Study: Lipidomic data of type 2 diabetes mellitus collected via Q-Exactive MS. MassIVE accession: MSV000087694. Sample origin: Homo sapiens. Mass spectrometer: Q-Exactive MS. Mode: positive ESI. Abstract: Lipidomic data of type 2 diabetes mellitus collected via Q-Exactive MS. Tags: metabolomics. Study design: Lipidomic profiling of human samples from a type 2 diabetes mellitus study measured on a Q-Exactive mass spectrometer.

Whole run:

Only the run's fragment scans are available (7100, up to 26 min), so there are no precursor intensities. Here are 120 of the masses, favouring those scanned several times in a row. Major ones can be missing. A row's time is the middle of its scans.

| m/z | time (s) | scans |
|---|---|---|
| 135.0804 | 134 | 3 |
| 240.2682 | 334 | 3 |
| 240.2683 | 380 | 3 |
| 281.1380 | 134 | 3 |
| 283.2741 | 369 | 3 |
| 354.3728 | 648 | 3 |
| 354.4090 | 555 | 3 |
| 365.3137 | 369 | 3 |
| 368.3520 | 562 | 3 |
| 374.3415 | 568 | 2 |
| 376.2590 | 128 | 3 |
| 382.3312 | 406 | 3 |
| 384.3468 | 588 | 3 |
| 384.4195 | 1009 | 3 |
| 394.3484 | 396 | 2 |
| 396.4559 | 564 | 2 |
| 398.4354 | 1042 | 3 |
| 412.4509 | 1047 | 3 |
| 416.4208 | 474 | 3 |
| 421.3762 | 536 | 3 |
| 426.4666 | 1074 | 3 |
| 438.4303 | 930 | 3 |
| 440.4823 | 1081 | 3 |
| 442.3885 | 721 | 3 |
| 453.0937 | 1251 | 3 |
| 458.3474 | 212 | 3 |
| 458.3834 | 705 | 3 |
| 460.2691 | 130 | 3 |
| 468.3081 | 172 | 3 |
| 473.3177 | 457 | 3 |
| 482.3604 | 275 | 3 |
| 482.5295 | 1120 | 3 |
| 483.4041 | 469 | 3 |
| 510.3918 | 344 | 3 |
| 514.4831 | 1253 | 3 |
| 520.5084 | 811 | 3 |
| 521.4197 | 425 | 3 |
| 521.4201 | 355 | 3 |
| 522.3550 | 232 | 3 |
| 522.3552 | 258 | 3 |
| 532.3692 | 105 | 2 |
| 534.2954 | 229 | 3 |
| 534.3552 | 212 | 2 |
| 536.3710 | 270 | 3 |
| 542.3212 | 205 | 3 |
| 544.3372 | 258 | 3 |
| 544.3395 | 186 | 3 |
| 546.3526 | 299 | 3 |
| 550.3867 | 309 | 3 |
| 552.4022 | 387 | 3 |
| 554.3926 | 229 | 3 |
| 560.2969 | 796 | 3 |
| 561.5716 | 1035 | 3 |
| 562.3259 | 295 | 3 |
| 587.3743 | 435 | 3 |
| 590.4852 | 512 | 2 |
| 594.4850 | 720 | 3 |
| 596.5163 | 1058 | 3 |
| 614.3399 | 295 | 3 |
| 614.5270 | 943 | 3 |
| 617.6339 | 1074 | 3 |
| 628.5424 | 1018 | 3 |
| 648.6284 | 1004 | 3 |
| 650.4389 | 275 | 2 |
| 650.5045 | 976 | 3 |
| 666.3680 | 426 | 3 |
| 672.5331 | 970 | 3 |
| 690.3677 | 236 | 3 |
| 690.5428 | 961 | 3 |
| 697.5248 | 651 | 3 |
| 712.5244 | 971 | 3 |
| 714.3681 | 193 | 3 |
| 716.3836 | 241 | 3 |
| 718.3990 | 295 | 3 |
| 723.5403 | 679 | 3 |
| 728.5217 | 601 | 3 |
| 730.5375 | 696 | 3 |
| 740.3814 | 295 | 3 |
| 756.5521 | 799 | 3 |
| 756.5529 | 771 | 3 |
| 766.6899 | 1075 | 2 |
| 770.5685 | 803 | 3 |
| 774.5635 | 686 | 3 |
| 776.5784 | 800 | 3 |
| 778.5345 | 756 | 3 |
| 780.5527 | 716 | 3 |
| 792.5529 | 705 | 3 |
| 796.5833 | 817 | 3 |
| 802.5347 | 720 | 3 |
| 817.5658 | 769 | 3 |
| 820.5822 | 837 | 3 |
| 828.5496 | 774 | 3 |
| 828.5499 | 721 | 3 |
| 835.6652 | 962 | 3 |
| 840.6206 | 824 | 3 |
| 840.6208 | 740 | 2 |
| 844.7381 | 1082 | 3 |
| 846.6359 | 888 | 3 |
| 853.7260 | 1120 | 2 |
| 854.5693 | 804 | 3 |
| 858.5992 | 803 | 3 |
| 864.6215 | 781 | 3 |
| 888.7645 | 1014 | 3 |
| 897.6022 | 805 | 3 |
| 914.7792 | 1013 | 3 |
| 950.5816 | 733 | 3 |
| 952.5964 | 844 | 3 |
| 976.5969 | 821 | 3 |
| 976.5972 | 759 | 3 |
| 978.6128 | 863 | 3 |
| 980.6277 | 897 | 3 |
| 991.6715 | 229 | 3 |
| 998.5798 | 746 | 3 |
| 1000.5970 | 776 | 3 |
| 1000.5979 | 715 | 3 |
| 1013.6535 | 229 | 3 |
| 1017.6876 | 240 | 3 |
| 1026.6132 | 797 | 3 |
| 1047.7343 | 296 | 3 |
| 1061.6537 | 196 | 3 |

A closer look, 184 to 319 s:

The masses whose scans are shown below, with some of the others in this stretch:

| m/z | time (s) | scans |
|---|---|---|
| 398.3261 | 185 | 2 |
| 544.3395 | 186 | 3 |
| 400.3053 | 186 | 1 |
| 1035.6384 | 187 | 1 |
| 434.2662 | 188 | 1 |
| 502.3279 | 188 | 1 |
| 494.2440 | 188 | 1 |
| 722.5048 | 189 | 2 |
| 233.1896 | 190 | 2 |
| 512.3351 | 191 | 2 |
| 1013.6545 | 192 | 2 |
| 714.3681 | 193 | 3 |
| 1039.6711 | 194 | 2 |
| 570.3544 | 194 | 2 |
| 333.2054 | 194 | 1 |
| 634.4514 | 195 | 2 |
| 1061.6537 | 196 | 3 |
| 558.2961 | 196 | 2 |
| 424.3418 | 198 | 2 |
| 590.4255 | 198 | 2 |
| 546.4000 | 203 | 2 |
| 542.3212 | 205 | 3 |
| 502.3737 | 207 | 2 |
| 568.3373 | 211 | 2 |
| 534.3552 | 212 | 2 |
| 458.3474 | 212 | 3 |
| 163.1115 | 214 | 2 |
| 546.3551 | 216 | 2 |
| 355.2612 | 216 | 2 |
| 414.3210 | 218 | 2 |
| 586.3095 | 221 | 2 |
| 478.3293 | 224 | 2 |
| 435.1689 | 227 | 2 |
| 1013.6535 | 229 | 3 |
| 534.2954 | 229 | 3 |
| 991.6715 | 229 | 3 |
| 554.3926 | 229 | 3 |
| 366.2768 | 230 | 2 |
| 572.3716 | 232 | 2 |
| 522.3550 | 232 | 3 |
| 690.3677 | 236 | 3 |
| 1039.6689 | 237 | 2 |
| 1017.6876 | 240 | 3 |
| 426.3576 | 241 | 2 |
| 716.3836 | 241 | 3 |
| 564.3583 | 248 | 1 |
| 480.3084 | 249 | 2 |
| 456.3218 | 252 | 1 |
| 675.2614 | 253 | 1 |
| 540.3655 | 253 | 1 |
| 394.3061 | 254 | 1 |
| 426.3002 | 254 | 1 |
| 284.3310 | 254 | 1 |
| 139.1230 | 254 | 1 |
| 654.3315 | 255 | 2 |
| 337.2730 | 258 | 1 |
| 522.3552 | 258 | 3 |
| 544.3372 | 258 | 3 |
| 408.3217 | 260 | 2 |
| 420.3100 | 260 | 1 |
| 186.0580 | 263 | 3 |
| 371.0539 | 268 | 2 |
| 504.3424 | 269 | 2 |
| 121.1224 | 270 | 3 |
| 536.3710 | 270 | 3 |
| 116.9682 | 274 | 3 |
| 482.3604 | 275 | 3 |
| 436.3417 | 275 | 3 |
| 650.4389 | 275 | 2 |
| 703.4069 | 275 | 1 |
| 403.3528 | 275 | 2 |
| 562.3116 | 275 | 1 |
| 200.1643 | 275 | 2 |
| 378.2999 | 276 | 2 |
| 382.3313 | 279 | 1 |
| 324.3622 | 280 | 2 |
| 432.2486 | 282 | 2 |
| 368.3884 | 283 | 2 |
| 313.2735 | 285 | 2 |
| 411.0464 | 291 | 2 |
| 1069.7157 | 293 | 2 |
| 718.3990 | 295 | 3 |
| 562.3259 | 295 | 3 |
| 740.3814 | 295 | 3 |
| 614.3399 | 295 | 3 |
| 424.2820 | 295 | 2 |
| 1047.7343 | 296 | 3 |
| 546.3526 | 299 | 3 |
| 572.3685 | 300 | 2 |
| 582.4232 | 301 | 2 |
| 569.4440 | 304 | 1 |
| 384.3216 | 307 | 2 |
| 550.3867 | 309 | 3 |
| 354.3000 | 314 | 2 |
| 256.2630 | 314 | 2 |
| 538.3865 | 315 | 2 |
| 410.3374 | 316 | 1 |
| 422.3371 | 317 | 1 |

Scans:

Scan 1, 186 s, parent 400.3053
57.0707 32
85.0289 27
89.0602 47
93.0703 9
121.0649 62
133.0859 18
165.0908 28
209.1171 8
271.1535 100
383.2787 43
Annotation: Ion formula C22H42NO5+; adduct and structure open. Class: Benzene and substituted derivatives.
Peak formulas, by exact mass: m/z 57.0707 C4H9+; m/z 85.0289 C4H5O2+; m/z 93.0703 C7H9+; m/z 121.0649 C8H9O+; m/z 165.0908 C10H13O2+; m/z 209.1171 C12H17O3+

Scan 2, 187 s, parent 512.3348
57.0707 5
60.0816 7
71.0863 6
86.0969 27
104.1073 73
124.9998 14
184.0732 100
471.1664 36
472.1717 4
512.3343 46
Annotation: A weak lead: LPC 16:0;O, C24H50NO8P, [M+H]+.
Peak formulas, by exact mass: m/z 57.0707 C4H9+; m/z 60.0816 C3H10N+; m/z 71.0863 C5H11+; m/z 86.0969 C5H12N+; m/z 104.1073 C5H14NO+; m/z 124.9998 C2H6O4P+; m/z 184.0732 C5H15NO4P+; m/z 512.3343 precursor

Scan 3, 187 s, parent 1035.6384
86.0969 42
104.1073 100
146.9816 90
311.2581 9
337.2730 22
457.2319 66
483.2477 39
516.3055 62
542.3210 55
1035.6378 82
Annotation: A weak lead: LPC 18:3, C26H48NO7P, [2M+H]+. This ion alone may not settle the call.
Peak formulas, by exact mass: m/z 86.0969 C5H12N+; m/z 104.1073 C5H14NO+; m/z 311.2581 C19H35O3+; m/z 457.2319 C18H38N2O9P+; m/z 483.2477 C20H40N2O9P+; m/z 1035.6378 precursor

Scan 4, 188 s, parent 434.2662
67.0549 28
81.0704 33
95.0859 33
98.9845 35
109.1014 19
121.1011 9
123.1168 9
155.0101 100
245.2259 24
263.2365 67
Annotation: Tentative composition C21H41NO6P+.
Ranked candidates for C21H37O6P [M+NH4]+: CPA(18:2(9Z,12Z)/0:0), CCCCCC=CCC=CCCCCCCCC(=O)OCC1COP(=O)(O)O1, p=0.44; other, p=0.56
Peak formulas, by exact mass: m/z 67.0549 C5H7+; m/z 81.0704 C6H9+; m/z 95.0859 C7H11+; m/z 98.9845 H4O4P+; m/z 109.1014 C8H13+; m/z 121.1011 C9H13+; m/z 123.1168 C9H15+; m/z 155.0101 C3H8O5P+

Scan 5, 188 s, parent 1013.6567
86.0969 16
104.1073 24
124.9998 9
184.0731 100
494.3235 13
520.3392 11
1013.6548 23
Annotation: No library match. Formula: undetermined. Fragments with one fitting formula: 104.1073 C5H14NO+, 86.0969 C5H12N+.

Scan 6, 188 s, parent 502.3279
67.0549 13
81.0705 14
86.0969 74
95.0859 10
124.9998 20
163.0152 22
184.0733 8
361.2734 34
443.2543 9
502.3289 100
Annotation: Tentative composition C26H49NO6P+. This scan alone may not settle the call.
Peak formulas, by exact mass: m/z 67.0549 C5H7+; m/z 81.0705 C6H9+; m/z 86.0969 C5H12N+; m/z 95.0859 C7H11+; m/z 124.9998 C2H6O4P+; m/z 163.0152 C5H8O4P+; m/z 184.0733 C5H15NO4P+; m/z 361.2734 C23H37O3+; m/z 502.3289 precursor

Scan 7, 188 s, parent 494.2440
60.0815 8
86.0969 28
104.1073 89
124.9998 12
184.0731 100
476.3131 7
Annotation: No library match. Ranked ion formulas (unconfirmed): C26H37N3NaO3S+ 0.11. Fragments with one fitting formula: 104.1073 C5H14NO+, 86.0969 C5H12N+.

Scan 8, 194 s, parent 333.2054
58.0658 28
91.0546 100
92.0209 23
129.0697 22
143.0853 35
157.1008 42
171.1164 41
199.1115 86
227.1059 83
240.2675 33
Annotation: C20H29O4+; most likely C20H28O4 as [M+H]+. No structure assigned.
Peak formulas, by exact mass: m/z 91.0546 C7H7+; m/z 129.0697 C10H9+; m/z 143.0853 C11H11+; m/z 157.1008 C12H13+; m/z 171.1164 C13H15+; m/z 199.1115 C14H15O+

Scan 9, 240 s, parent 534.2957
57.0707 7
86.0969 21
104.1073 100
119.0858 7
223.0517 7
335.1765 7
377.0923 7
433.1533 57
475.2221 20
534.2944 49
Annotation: Likely the lipid LPC 16:0 (C24H50NO7P, [M+K]+).
Peak formulas, by exact mass: m/z 57.0707 C4H9+; m/z 86.0969 C5H12N+; m/z 104.1073 C5H14NO+; m/z 119.0858 C9H11+; m/z 335.1765 C14H33KO4P+; m/z 475.2221 C21H41KO7P+ (loss of C3H9N); m/z 534.2944 precursor

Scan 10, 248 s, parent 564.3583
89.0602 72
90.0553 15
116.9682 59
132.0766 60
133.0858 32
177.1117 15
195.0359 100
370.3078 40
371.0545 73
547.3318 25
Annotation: Ion formula C24H54NO13+; adduct and structure open.

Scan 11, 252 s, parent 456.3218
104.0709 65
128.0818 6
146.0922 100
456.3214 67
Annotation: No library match. Formula: undetermined. Fragments with one fitting formula: 128.0818 C5H10N3O+, 104.0709 C4H10NO2+.

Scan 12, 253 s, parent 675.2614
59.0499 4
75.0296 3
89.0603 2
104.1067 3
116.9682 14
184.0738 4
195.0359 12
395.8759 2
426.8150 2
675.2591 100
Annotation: Tentative composition C33H50KO8P2+. This ion alone may not settle the call.

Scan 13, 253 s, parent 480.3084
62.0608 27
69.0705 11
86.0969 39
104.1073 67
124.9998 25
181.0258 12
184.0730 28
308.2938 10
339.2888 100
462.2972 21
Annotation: Ion formula C23H47NO7P+; adduct and structure open. Class: Glycerophospholipids.
Peak formulas, by exact mass: m/z 62.0608 C2H8NO+; m/z 69.0705 C5H9+; m/z 86.0969 C5H12N+; m/z 104.1073 C5H14NO+; m/z 124.9998 C2H6O4P+; m/z 181.0258 C5H10O5P+; m/z 184.0730 C5H15NO4P+

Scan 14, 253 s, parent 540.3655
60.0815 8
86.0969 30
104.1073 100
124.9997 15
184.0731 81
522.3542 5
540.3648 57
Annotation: C26H55NO8P+; most likely C26H54NO8P as [M+H]+. No structure assigned. Class: Glycerophospholipids.
Peak formulas, by exact mass: m/z 60.0815 C3H10N+; m/z 86.0969 C5H12N+; m/z 104.1073 C5H14NO+; m/z 124.9997 C2H6O4P+; m/z 184.0731 C5H15NO4P+; m/z 540.3648 precursor

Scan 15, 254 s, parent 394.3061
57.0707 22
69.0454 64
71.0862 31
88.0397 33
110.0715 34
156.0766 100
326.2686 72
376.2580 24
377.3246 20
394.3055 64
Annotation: Tentative composition C22H40N3O3+.
Peak formulas, by exact mass: m/z 57.0707 C4H9+; m/z 69.0454 C3H5N2+; m/z 71.0862 C5H11+; m/z 88.0397 C3H6NO2+; m/z 110.0715 C5H8N3+; m/z 156.0766 C6H10N3O2+; m/z 394.3055 precursor

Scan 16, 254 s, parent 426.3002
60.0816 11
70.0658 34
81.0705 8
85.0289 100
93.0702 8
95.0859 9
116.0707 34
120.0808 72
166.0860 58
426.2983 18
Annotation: C27H40NO3+; most likely C27H39NO3 as [M+H]+. No structure assigned. Class: Carboxylic acids and derivatives.
Peak formulas, by exact mass: m/z 60.0816 C3H10N+; m/z 70.0658 C4H8N+; m/z 81.0705 C6H9+; m/z 85.0289 C4H5O2+; m/z 93.0702 C7H9+; m/z 95.0859 C7H11+; m/z 116.0707 C5H10NO2+; m/z 120.0808 C8H10N+; m/z 166.0860 C9H12NO2+; m/z 426.2983 precursor

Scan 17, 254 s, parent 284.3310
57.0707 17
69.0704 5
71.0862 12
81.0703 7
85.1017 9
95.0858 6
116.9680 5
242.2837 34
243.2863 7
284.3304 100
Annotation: Ion formula C19H42N+; adduct and structure open.

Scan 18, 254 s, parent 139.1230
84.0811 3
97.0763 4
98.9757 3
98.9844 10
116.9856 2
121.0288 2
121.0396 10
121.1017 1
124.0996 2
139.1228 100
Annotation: Tentative composition C8H15N2+. The call may need more than this one scan.

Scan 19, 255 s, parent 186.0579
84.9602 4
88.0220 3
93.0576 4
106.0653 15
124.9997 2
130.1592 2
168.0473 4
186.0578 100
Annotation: Tentative composition C8H12NO2S+.
Peak formulas, by exact mass: m/z 88.0220 C3H6NS+ (loss of C5H6O2); m/z 93.0576 C6H7N+•; m/z 106.0653 C7H8N+ (loss of CH4O2S); m/z 168.0473 C8H10NOS+ (loss of H2O); m/z 186.0578 precursor

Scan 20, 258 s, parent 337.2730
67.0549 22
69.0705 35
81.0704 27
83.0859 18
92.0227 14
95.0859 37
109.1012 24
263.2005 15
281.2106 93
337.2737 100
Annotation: Ion formula C21H37O3+; adduct and structure open.
Peak formulas, by exact mass: m/z 67.0549 C5H7+; m/z 69.0705 C5H9+; m/z 81.0704 C6H9+; m/z 83.0859 C6H11+; m/z 95.0859 C7H11+; m/z 109.1012 C8H13+; m/z 263.2005 C17H27O2+ (loss of C4H10O); m/z 337.2737 precursor

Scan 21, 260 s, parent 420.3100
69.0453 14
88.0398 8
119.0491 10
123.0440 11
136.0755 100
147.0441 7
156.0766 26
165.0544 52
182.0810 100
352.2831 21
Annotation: [M+H]+ of C25H41NO4; probably Tyr-C16:0, CCCCCCCCCCCCCCCC(=O)NC(Cc1ccc(O)cc1)C(=O)O or a near isomer. Class: Carboxylic acids and derivatives.
Peak formulas, by exact mass: m/z 88.0398 C3H6NO2+; m/z 119.0491 C8H7O+; m/z 123.0440 C7H7O2+; m/z 136.0755 C8H10NO+; m/z 147.0441 C9H7O2+; m/z 165.0544 C9H9O3+; m/z 182.0810 C9H12NO3+

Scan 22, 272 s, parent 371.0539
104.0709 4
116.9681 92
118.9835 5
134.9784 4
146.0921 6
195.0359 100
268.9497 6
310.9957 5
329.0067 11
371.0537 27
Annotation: Reads as metal adduct ion.

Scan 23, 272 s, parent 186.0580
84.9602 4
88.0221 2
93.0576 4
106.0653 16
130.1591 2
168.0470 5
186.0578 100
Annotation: Tentative composition C8H12NO2S+.
Peak formulas, by exact mass: m/z 88.0221 C3H6NS+ (loss of C5H6O2); m/z 93.0576 C6H7N+•; m/z 106.0653 C7H8N+ (loss of CH4O2S); m/z 186.0578 precursor

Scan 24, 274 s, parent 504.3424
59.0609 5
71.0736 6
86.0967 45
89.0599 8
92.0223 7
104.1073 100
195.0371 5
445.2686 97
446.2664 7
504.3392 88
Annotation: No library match. Ranked ion formulas (unconfirmed): C24H52NNaO6P+ 0.62. The first would be C24H52NO6P as [M+Na]+. If C24H52NNaO6P+: peaks explained: 446.2664 C20H42NNaO6P+, 445.2686 C21H43NaO6P+, 104.1073 C5H14NO+, 86.0967 C5H12N+.

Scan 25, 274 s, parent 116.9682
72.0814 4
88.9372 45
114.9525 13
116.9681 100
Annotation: Reads as inorganic or metal-containing ion.

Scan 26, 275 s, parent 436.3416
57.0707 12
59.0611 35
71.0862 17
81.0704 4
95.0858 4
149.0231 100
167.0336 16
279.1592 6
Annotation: C26H46NO4+; most likely C26H42O4 as [M+NH4]+. No structure assigned. Class: Benzene and substituted derivatives.
Peak formulas, by exact mass: m/z 57.0707 C4H9+; m/z 71.0862 C5H11+; m/z 81.0704 C6H9+; m/z 95.0858 C7H11+; m/z 149.0231 C8H5O3+; m/z 167.0336 C8H7O4+; m/z 279.1592 C16H23O4+

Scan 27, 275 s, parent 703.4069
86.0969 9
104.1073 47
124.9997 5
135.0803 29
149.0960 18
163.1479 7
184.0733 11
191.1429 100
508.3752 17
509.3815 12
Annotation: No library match. Formula: undetermined. Fragments with one fitting formula: 149.0960 C10H13O+, 135.0803 C9H11O+, 104.1073 C5H14NO+, 86.0969 C5H12N+.

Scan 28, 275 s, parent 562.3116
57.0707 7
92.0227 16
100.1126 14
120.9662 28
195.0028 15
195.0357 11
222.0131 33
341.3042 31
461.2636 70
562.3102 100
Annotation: Ion formula C25H50NNaO9P+; adduct and structure open.

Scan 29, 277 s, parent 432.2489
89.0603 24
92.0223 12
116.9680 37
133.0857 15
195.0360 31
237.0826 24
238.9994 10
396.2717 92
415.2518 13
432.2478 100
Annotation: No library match. Formula: undetermined. Fragments with one fitting formula: 89.0603 C4H9O2+.

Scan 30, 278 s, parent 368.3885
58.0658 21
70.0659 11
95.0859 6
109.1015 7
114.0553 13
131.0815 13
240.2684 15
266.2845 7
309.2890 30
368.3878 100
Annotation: Tentative composition C24H50NO+. This scan alone may not settle the call.
Peak formulas, by exact mass: m/z 58.0658 C3H8N+; m/z 70.0659 C4H8N+; m/z 95.0859 C7H11+; m/z 109.1015 C8H13+; m/z 240.2684 C16H34N+; m/z 266.2845 C18H36N+; m/z 368.3878 precursor

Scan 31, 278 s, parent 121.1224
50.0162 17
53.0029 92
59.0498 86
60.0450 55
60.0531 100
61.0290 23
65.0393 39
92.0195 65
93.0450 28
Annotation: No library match. Formula: undetermined.

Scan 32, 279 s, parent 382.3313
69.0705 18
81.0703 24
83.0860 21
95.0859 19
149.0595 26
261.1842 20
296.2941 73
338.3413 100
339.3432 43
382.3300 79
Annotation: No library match. Formula: undetermined. Fragments with one fitting formula: 95.0859 C7H11+, 83.0860 C6H11+, 81.0703 C6H9+, 69.0705 C5H9+.

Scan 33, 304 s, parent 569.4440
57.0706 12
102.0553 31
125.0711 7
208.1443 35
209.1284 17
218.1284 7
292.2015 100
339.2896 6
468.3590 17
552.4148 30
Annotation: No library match. Formula: undetermined. Fragments with one fitting formula: 125.0711 C6H9N2O+, 102.0553 C4H8NO2+.

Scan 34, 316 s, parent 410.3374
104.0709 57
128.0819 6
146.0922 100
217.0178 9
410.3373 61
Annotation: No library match. Formula: undetermined. Fragments with one fitting formula: 128.0819 C5H10N3O+, 104.0709 C4H10NO2+.

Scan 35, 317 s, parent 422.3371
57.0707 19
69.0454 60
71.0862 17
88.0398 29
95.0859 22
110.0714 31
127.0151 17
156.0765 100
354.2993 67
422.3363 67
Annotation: C24H44N3O3+; most likely C24H43N3O3 as [M+H]+. No structure assigned. Class: Carboxylic acids and derivatives.
Ranked candidates for C24H43N3O3 [M+H]+: CCCCCCCCCCCCCCCCCC(=O)NC(Cn1ccnc1)C(=O)O (in silico), p=0.13; other, p=0.87
Peak formulas, by exact mass: m/z 57.0707 C4H9+; m/z 69.0454 C3H5N2+; m/z 71.0862 C5H11+; m/z 88.0398 C3H6NO2+; m/z 95.0859 C7H11+; m/z 110.0714 C5H8N3+; m/z 127.0151 C4H3N2O3+; m/z 156.0765 C6H10N3O2+; m/z 422.3363 precursor

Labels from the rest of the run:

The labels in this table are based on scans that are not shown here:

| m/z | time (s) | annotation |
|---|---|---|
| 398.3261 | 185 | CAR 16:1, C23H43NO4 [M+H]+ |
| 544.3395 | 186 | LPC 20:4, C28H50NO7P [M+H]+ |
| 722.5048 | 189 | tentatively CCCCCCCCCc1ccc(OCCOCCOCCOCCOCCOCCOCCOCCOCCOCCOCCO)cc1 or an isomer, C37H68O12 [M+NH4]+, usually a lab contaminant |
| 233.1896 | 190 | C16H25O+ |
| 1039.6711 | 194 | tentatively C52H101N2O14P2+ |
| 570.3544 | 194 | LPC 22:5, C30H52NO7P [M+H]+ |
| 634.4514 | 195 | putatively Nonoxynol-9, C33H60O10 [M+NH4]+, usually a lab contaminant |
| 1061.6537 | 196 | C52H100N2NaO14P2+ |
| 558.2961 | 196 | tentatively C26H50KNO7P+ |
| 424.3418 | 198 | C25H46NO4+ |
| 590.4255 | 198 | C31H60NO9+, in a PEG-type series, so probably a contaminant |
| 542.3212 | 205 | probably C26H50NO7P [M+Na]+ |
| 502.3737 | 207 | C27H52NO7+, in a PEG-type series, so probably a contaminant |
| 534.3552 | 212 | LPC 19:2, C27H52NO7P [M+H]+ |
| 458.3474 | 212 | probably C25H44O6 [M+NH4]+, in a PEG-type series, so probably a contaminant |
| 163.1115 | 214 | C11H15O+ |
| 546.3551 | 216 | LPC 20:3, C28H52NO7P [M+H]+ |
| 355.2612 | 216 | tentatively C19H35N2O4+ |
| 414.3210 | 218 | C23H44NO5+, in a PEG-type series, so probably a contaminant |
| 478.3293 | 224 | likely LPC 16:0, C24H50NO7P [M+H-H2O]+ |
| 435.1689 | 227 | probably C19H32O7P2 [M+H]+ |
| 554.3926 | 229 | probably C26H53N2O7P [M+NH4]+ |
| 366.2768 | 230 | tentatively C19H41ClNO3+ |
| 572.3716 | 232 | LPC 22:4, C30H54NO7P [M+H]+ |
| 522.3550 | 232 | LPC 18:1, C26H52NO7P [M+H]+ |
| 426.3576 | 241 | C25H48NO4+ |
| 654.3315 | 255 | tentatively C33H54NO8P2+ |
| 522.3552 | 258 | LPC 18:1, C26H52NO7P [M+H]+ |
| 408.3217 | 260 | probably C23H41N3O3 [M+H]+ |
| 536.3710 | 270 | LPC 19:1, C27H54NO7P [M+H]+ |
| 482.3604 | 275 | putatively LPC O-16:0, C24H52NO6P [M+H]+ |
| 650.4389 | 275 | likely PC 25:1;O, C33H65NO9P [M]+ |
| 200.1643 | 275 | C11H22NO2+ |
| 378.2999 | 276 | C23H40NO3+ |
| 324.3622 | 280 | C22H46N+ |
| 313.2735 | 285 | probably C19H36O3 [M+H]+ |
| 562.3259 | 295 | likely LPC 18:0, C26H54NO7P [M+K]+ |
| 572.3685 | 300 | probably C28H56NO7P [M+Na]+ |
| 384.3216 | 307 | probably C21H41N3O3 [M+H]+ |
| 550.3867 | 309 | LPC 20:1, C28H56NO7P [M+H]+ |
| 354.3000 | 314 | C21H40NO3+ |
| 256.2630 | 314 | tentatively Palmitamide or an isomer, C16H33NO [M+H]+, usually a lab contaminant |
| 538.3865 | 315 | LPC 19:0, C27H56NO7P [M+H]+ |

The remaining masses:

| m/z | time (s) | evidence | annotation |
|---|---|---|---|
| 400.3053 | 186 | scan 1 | C22H42NO5+ |
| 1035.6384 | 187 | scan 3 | tentatively LPC 18:3, C26H48NO7P [2M+H]+ |
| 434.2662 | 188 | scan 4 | tentatively C21H41NO6P+ |
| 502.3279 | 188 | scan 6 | tentatively C26H49NO6P+ |
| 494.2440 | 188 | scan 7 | no label |
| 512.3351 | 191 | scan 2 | tentatively LPC 16:0;O, C24H50NO8P [M+H]+ |
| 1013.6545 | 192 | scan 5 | no label |
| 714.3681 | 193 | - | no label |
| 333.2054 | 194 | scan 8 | probably C20H28O4 [M+H]+ |
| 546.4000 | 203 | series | probably a PEG-type polymer or detergent, in a series 44.026 Da apart in neutral mass |
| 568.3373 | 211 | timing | probably [M+Na]+ of the molecule that gives 546.3551 (LPC 20:3) |
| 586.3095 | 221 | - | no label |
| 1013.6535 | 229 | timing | probably [2M+Na]+ of the molecule that gives 534.2954 (likely LPC 16:0) |
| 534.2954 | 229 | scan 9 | likely LPC 16:0, C24H50NO7P [M+K]+ |
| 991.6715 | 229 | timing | probably [2M+H]+ of the molecule that gives 534.2954 (likely LPC 16:0) |
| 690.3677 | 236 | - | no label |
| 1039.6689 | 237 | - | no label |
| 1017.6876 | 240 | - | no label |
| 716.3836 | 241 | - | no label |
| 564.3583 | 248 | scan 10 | probably C24H54NO13+ |
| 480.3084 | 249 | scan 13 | C23H47NO7P+ |
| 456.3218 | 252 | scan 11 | no label |
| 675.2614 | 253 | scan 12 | tentatively C33H50KO8P2+ |
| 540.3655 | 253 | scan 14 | probably C26H54NO8P [M+H]+ |
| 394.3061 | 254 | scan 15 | tentatively C22H40N3O3+ |
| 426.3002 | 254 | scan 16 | probably C27H39NO3 [M+H]+ |
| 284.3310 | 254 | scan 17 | probably C19H42N+ |
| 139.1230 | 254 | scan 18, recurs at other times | tentatively C8H15N2+ (perhaps background, or a peak's tail) |
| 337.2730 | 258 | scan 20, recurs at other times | C21H37O3+ (perhaps background, or a peak's tail) |
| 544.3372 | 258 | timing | probably [M+Na]+ of the molecule that gives 522.3552 (LPC 18:1) |
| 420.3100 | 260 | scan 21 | likely Tyr-C16:0 or an isomer, C25H41NO4 [M+H]+ |
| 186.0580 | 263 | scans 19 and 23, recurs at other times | tentatively C8H12NO2S+ (perhaps background, or a peak's tail) |
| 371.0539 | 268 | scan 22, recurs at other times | probably a metal adduct ion (perhaps background, or a peak's tail) |
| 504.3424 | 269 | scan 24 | no label |
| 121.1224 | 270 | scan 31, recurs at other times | no label (perhaps background, or a peak's tail) |
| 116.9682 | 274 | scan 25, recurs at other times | probably an inorganic or metal-containing ion (perhaps background, or a peak's tail) |
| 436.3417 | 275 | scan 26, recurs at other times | probably C26H42O4 [M+NH4]+ (perhaps background, or a peak's tail) |
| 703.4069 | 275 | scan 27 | no label |
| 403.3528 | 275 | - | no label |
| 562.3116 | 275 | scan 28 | probably C25H50NNaO9P+ |
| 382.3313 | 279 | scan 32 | no label |
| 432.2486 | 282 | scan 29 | no label |
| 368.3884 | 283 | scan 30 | tentatively C24H50NO+ |
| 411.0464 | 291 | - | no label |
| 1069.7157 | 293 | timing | probably [2M+Na]+ of the molecule that gives 562.3259 (likely LPC 18:0) |
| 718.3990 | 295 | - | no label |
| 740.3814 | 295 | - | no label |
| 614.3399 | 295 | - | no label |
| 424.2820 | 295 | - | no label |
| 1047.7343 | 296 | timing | probably [2M+H]+ of the molecule that gives 562.3259 (likely LPC 18:0) |
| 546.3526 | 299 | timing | probably [M+Na]+ of the molecule that gives 562.3259 (likely LPC 18:0) |
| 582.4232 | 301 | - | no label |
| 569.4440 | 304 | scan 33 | no label |
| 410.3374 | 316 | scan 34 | no label |
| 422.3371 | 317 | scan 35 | probably C24H43N3O3 [M+H]+ |

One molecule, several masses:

- At 216 s, 2 masses probably come from one molecule, LPC 20:3 (C28H52NO7P): 546.3551 [M+H]+ and 568.3373 [M+Na]+.
- At 229 s, 3 masses probably come from one molecule, likely LPC 16:0 (C24H50NO7P): 534.2954 [M+K]+, 991.6715 [2M+H]+ and 1013.6535 [2M+Na]+.
- At 258 s, 2 masses probably come from one molecule, LPC 18:1 (C26H52NO7P): 522.3552 [M+H]+ and 544.3372 [M+Na]+.
- At 295 s, 4 masses probably come from one molecule, likely LPC 18:0 (C26H54NO7P): 562.3259 [M+K]+, 546.3526 [M+Na]+, 1047.7343 [2M+H]+ and 1069.7157 [2M+Na]+.